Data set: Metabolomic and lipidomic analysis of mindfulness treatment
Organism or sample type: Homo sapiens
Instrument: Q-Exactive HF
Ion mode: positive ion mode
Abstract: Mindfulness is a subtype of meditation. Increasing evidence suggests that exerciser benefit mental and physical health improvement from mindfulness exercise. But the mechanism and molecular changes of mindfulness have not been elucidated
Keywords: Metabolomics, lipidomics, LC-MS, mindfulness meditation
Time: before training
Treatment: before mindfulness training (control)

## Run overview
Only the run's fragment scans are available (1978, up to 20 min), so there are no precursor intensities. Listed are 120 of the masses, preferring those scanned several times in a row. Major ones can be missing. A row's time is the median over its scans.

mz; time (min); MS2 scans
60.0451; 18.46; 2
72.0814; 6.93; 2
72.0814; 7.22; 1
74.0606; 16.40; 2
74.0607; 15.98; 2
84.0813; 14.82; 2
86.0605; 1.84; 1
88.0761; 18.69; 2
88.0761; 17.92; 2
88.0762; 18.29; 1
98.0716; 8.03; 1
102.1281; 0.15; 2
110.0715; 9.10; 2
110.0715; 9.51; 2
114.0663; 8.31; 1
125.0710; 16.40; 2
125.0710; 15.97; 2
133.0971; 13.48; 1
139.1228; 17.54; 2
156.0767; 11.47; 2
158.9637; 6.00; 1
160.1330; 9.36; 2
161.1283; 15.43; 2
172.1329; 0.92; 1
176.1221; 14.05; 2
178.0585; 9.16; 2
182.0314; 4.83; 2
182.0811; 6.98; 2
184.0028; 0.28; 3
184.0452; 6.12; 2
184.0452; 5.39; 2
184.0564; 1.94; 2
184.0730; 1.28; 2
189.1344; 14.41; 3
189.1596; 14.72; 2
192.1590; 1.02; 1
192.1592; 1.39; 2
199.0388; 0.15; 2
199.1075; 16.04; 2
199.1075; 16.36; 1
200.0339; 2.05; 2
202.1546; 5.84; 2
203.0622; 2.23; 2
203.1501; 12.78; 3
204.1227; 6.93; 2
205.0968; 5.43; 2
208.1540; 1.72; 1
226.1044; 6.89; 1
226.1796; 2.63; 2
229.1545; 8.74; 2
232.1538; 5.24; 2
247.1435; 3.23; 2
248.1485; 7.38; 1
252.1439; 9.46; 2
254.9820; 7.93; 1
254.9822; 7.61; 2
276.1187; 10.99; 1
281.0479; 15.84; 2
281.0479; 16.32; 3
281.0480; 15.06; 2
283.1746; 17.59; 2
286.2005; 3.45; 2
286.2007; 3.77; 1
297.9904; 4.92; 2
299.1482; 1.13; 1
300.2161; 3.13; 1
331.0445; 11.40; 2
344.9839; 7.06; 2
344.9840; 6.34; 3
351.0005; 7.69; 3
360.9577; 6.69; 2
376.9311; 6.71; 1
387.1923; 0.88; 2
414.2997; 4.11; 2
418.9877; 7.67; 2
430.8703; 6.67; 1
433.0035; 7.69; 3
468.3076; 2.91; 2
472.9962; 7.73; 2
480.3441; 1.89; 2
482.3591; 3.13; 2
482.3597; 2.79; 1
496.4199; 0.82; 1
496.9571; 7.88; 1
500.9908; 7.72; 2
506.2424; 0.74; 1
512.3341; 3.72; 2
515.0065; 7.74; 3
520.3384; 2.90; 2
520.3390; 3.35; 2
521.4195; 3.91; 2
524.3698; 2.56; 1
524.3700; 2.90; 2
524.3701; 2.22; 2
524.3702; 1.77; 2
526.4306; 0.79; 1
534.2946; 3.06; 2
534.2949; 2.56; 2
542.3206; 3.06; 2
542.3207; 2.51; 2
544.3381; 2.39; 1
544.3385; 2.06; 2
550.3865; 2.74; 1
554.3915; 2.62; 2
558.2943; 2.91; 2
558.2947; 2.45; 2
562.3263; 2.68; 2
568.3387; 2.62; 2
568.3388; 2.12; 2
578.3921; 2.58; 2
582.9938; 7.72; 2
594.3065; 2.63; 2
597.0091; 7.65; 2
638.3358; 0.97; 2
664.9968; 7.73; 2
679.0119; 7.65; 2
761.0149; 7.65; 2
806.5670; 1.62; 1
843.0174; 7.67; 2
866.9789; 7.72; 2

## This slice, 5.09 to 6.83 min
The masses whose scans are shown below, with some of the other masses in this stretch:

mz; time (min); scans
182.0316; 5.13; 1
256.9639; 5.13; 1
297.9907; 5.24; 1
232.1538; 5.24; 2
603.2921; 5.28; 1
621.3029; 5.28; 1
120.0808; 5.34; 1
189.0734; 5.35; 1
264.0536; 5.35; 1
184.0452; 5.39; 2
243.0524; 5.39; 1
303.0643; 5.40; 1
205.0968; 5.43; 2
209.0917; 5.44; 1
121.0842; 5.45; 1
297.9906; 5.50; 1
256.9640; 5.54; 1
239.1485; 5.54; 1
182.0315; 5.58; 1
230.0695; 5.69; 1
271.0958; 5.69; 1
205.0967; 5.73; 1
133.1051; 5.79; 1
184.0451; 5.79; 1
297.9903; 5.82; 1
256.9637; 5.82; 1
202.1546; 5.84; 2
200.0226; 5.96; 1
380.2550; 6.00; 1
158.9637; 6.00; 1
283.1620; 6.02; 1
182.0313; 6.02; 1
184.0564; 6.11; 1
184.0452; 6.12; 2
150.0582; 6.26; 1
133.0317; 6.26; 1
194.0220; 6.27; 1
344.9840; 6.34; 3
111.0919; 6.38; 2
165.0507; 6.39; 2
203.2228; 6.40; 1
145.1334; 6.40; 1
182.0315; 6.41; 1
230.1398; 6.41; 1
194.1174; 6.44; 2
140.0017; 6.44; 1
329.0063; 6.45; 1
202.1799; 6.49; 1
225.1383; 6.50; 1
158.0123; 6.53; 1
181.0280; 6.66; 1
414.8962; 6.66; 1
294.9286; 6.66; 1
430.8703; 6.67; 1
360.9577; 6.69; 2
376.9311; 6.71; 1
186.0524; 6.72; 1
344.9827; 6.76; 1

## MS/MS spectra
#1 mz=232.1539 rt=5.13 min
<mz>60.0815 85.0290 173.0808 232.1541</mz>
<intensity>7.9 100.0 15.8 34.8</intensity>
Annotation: Ion formula C11H22NO4+; adduct and structure open. (p = 1.00). Class: Fatty Acyls.
Peak assignments: 232.1541 = precursor; 173.0808 = C8H13O4+ loss of C3H9N; 85.0290 = C4H5O2+; 60.0815 = C3H10N+

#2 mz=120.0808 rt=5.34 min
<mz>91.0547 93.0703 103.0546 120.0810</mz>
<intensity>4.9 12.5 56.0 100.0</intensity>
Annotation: Ion formula C8H10N+; adduct and structure open. (p = 1.00).
Peak assignments: 120.0810 = precursor; 103.0546 = C8H7+ loss of NH3; 93.0703 = C7H9+ loss of HCN; 91.0547 = C7H7+ loss of CH3N

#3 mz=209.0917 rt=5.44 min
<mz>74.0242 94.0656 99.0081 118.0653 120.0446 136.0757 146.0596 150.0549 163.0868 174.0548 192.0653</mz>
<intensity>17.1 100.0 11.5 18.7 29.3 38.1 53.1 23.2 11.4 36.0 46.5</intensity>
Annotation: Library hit: Kynurenine; C10H12N2O3; [M+H]+; Nc1ccccc1C(=O)CC(N)C(=O)O.
Peak assignments: 192.0653 = C10H10NO3+ loss of NH3; 174.0548 = C10H8NO2+ loss of H2O + NH3; 163.0868 = C9H11N2O+ loss of CH2O2; 150.0549 = C8H8NO2+ loss of C2H5NO; 146.0596 = C9H8NO+ loss of CH5NO2; 136.0757 = C8H10NO+ (*CC(=O)c1ccccc1N); 120.0446 = C7H6NO+ (*C(=O)c1ccccc1N); 118.0653 = C8H8N+ loss of C2H5NO3; 99.0081 = C4H3O3+; 94.0656 = C6H8N+ (*c1ccccc1N); 74.0242 = C2H4NO2+

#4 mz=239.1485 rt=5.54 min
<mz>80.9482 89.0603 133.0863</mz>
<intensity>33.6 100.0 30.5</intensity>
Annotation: [M+H]+ of C10H22O6: pentaethylene glycol, OCCOCCOCCOCCOCCO, or an isomer much like it. (p = 0.90). Class: Organooxygen compounds.
Possible structures for C10H22O6 [M+H]+ (probability): pentaethylene glycol, OCCOCCOCCOCCOCCO (45%); other (55%)
Peak assignments: 133.0863 = C6H13O3+; 89.0603 = C4H9O2+

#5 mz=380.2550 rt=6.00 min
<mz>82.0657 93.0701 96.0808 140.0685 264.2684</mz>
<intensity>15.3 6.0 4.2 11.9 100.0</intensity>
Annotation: Lipid SPBP 18:1;O2 (C18H38NO5P, [M+H]+), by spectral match. Compound class: sphingoid base phosphate.
Peak assignments: 96.0808 = C6H10N+; 93.0701 = C7H9+; 82.0657 = C5H8N+

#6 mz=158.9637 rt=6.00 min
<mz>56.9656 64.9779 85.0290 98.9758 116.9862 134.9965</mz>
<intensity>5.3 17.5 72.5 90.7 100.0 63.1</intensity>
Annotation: Likely salt cluster ion. (p = 0.80)

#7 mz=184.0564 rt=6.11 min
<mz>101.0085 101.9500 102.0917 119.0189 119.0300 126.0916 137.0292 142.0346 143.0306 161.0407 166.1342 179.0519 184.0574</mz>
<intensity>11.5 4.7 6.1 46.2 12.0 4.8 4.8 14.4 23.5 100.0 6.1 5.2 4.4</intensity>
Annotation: Not annotated.

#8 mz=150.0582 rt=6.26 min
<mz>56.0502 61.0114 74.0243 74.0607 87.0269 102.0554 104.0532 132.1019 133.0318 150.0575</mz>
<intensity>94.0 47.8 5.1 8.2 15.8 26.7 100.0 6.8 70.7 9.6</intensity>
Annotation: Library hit: Methionine; C5H11NO2S; [M+H]+; CSCCC(N)C(=O)O.
Peak assignments: 150.0575 = precursor; 133.0318 = C5H9O2S+ loss of NH3; 104.0532 = C4H10NS+ loss of CH2O2; 102.0554 = C4H8NO2+ loss of CH4S; 87.0269 = C4H7S+ loss of CH5NO2; 74.0607 = C3H8NO+ loss of C2H4OS; 74.0243 = C2H4NO2+ loss of C3H8S; 61.0114 = C2H5S+ loss of C3H7NO2; 56.0502 = C3H6N+ loss of C2H6O2S

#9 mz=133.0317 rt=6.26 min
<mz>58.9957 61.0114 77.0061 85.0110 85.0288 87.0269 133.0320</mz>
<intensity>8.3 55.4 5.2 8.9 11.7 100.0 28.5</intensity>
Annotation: Appears at about the same time as scan 8, and together they fit one molecule, C5H11NO2S, as [M+H]+ there and [M+H-NH3]+ here. That would make the ion C5H9O2S+.
Peak assignments: 133.0320 = precursor; 87.0269 = C4H7S+ loss of CH2O2; 85.0288 = C4H5O2+ loss of CH4S; 85.0110 = C4H5S+ loss of CH4O2; 77.0061 = C2H5OS+ loss of C3H4O; 61.0114 = C2H5S+ loss of C3H4O2; 58.9957 = C2H3S+ loss of C3H6O2

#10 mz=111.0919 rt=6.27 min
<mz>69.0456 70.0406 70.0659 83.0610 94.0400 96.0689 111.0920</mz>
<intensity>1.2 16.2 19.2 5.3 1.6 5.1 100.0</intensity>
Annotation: Best ion formula, uncertain: C6H11N2+. (p = 0.80).
Peak assignments: 111.0920 = precursor; 83.0610 = C4H7N2+ loss of C2H4; 70.0659 = C4H8N+ loss of C2H3N; 69.0456 = C3H5N2+ loss of C3H6

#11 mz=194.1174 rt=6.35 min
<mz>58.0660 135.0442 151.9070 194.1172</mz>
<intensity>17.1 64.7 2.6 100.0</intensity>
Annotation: Ion C11H16NO2+, likely [M+H]+ of C11H15NO2; structure open. (p = 0.94).
Possible structures for C11H15NO2 [M+H]+ (probability): 1,3-Benzodioxolylbutanamine, CCC(N)Cc1ccc2c(c1)OCO2 (11%); 3-[[ethyl(methyl)amino]methyl]benzoic acid, CCN(C)Cc1cccc(C(=O)O)c1 (4%); CNC(C)Cc1cccc(C(=O)O)c1 (in silico) (4%); other (81%)
Peak assignments: 194.1172 = precursor; 135.0442 = C8H7O2+ loss of C3H9N; 58.0660 = C3H8N+

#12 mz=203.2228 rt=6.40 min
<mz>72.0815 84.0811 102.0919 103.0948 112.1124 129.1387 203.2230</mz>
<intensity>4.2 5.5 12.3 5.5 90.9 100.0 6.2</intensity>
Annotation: Best ion formula, uncertain: C10H27N4+. This spectrum alone may not be enough to confirm it.

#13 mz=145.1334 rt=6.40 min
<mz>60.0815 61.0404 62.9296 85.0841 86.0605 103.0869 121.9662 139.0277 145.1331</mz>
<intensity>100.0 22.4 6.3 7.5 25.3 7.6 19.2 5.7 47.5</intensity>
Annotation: [M+H]+ of C7H16N2O; a weak lead is 1,3-Dipropan-2-ylurea, CC(C)NC(=O)NC(C)C or something close to it. (p = 0.62).
Possible structures for C7H16N2O [M+H]+ (probability): 1,3-Dipropan-2-ylurea, CC(C)NC(=O)NC(C)C (40%); other (60%)
Peak assignments: 145.1331 = precursor; 103.0869 = C4H11N2O+ loss of C3H6; 86.0605 = C4H8NO+ loss of C3H9N; 60.0815 = C3H10N+ loss of C4H7NO

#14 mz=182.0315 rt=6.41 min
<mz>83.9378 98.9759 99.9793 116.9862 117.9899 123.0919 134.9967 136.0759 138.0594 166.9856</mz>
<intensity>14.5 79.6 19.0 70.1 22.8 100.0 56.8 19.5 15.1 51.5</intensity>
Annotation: Unknown.

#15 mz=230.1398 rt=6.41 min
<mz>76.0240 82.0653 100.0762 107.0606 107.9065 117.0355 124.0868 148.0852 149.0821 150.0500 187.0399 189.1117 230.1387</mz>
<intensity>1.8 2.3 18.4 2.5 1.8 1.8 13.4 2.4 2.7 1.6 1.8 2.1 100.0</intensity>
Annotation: Small ions: 124.0868 C6H10N3+, 107.0606 C6H7N2+, 100.0762 C5H10NO+, 82.0653 C5H8N+.

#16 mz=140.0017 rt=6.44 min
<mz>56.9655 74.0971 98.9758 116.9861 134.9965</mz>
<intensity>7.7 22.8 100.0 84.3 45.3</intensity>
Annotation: Likely inorganic or metal-containing ion. (p = 0.80)

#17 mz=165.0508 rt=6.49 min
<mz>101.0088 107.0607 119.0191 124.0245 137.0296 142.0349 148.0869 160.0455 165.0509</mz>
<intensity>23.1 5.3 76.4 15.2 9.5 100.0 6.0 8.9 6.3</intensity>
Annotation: Reads as magnesium adduct ion (MgC6H9N2O2+). (p = 0.94)

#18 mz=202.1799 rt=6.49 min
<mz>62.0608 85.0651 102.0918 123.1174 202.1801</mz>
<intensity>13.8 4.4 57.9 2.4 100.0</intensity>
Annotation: [M+H]+ of C11H23NO2; a weak lead is 4-Hydroxy-1-(2-hydroxyethyl)-2,2,6,6-tetramethylpiperidine, CC1(C)CC(O)CC(C)(C)N1CCO or something close to it. (p = 0.53). Class: Piperidines.
Possible structures for C11H23NO2 [M+H]+ (probability): 4-Hydroxy-1-(2-hydroxyethyl)-2,2,6,6-tetramethylpiperidine, CC1(C)CC(O)CC(C)(C)N1CCO (39%); 1-(2-hydroxyethyl)-2,2,5,6-tetramethylpiperidin-4-ol, CC1C(O)CC(C)(C)N(CCO)C1C (4%); 1-(2-hydroxyethyl)-2,2,5,5-tetramethylpiperidin-4-ol, CC1(C)CN(CCO)C(C)(C)CC1O (4%); other (53%)
Peak assignments: 202.1801 = precursor; 123.1174 = C9H15+; 102.0918 = C5H12NO+; 85.0651 = C5H9O+; 62.0608 = C2H8NO+

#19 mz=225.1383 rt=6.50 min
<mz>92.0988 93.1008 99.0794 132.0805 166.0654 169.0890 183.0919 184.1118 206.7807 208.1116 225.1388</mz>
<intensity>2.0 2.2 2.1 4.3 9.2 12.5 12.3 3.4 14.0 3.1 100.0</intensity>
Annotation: Ion C15H17N2+, likely [M+H]+ of C15H16N2; structure open. (p = 0.84).
Peak assignments: 225.1388 = precursor; 184.1118 = C13H14N+ loss of C2H3N; 183.0919 = C12H11N2+ loss of C3H6; 169.0890 = C12H11N+•; 166.0654 = C12H8N+ loss of C3H9N; 132.0805 = C9H10N+ loss of C6H7N

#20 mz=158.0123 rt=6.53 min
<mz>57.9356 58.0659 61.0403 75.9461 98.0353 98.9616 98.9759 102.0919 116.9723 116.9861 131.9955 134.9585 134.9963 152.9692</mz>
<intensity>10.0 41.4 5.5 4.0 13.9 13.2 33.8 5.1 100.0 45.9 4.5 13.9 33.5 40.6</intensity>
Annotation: Likely inorganic or metal-containing ion. (p = 0.80)

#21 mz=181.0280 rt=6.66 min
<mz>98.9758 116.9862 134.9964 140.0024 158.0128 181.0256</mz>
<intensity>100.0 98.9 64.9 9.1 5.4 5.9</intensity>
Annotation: Reads as calcium adduct ion (CaC9H10Na+). (p = 0.95)

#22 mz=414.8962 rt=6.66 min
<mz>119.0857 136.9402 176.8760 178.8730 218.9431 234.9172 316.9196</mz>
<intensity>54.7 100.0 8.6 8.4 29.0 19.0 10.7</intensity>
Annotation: Losses from the precursor: H3PO4 to 316.9196. Small ions: 119.0857 C9H11+.

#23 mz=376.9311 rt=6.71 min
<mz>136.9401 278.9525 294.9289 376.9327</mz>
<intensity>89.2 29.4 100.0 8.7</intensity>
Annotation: Likely inorganic or metal-containing ion. (p = 0.80)

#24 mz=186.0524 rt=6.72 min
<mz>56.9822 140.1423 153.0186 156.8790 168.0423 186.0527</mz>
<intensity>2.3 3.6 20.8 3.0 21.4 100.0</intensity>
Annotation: Losses from the precursor: H2O to 168.0423. Formula candidates: C9H9NNaO2+, score 0.13.

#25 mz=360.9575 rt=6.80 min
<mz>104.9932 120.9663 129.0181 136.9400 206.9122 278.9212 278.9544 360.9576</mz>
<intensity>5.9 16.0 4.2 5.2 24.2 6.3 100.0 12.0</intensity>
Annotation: Likely inorganic or metal-containing ion. (p = 0.80)

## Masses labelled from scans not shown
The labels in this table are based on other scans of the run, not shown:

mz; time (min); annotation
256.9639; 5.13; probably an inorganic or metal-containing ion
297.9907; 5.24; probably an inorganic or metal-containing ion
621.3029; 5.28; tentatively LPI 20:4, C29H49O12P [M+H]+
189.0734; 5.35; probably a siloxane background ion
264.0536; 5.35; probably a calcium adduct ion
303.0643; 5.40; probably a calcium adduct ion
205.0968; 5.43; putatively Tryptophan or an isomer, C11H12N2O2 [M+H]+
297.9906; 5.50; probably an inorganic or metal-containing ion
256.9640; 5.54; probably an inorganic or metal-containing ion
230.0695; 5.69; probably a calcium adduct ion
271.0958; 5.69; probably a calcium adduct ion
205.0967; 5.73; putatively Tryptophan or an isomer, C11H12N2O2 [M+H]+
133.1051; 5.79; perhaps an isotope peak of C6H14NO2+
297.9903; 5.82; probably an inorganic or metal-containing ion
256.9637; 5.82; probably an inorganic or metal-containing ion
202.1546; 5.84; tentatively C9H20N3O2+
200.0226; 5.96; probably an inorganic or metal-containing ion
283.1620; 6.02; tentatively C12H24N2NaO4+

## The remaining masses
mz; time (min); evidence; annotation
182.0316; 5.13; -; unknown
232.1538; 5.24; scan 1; C11H22NO4+
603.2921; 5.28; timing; probably [M+H-H2O]+ of the molecule that gives 621.3029 (tentatively LPI 20:4)
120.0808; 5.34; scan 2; C8H10N+
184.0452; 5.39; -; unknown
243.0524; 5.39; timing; probably [M+K]+ of the molecule that gives 205.0968 (putatively Tryptophan or an isomer)
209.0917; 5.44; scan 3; putatively Kynurenine, C10H12N2O3 [M+H]+
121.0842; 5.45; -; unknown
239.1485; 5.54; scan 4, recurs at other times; pentaethylene glycol or an isomer, C10H22O6 [M+H]+, usually a lab contaminant (perhaps background, or a peak's tail)
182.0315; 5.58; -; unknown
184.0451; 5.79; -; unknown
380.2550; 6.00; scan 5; putatively SPBP 18:1;O2, C18H38NO5P [M+H]+
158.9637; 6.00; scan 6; probably a salt cluster ion
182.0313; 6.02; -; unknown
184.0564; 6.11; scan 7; unknown
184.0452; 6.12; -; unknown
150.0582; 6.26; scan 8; putatively Methionine, C5H11NO2S [M+H]+
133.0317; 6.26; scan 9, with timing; probably [M+H-NH3]+ of the molecule that gives 150.0582 (putatively Methionine)
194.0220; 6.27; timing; probably [M+2Na-H]+ of the molecule that gives 150.0582 (putatively Methionine)
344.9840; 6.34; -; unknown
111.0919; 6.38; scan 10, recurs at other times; tentatively C6H11N2+ (perhaps background, or a peak's tail)
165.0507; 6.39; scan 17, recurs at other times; probably a magnesium adduct ion (perhaps background, or a peak's tail)
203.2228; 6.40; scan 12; tentatively C10H27N4+
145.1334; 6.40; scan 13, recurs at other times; tentatively 1,3-Dipropan-2-ylurea or an isomer, C7H16N2O [M+H]+, usually a lab contaminant (perhaps background, or a peak's tail)
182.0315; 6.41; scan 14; unknown
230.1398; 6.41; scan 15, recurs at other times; unknown (perhaps background, or a peak's tail)
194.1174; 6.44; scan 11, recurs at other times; probably C11H15NO2 [M+H]+ (perhaps background, or a peak's tail)
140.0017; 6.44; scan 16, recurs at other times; probably an inorganic or metal-containing ion (perhaps background, or a peak's tail)
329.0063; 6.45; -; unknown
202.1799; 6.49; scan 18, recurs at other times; tentatively 4-Hydroxy-1-(2-hydroxyethyl)-2,2,6,6-tetramethylpiperidine or an isomer, C11H23NO2 [M+H]+, usually a lab contaminant (perhaps background, or a peak's tail)
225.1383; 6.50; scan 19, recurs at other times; probably C15H16N2 [M+H]+ (perhaps background, or a peak's tail)
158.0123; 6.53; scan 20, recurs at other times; probably an inorganic or metal-containing ion (perhaps background, or a peak's tail)
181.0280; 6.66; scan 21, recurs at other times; probably a calcium adduct ion (perhaps background, or a peak's tail)
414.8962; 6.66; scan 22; unknown
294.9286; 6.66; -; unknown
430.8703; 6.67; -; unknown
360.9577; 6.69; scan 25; probably an inorganic or metal-containing ion
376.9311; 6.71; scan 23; probably an inorganic or metal-containing ion
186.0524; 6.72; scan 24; unknown
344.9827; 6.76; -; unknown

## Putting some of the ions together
- At 5.28 min, 2 masses probably come from one molecule, tentatively LPI 20:4 (C29H49O12P): 621.3029 [M+H]+ and 603.2921 [M+H-H2O]+.
- At 5.43 min, 2 masses probably come from one molecule, putatively Tryptophan or an isomer (C11H12N2O2): 205.0968 [M+H]+ and 243.0524 [M+K]+.
- At 6.26 min, 3 masses probably come from one molecule, putatively Methionine (C5H11NO2S): 150.0582 [M+H]+, 194.0220 [M+2Na-H]+ and 133.0317 [M+H-NH3]+.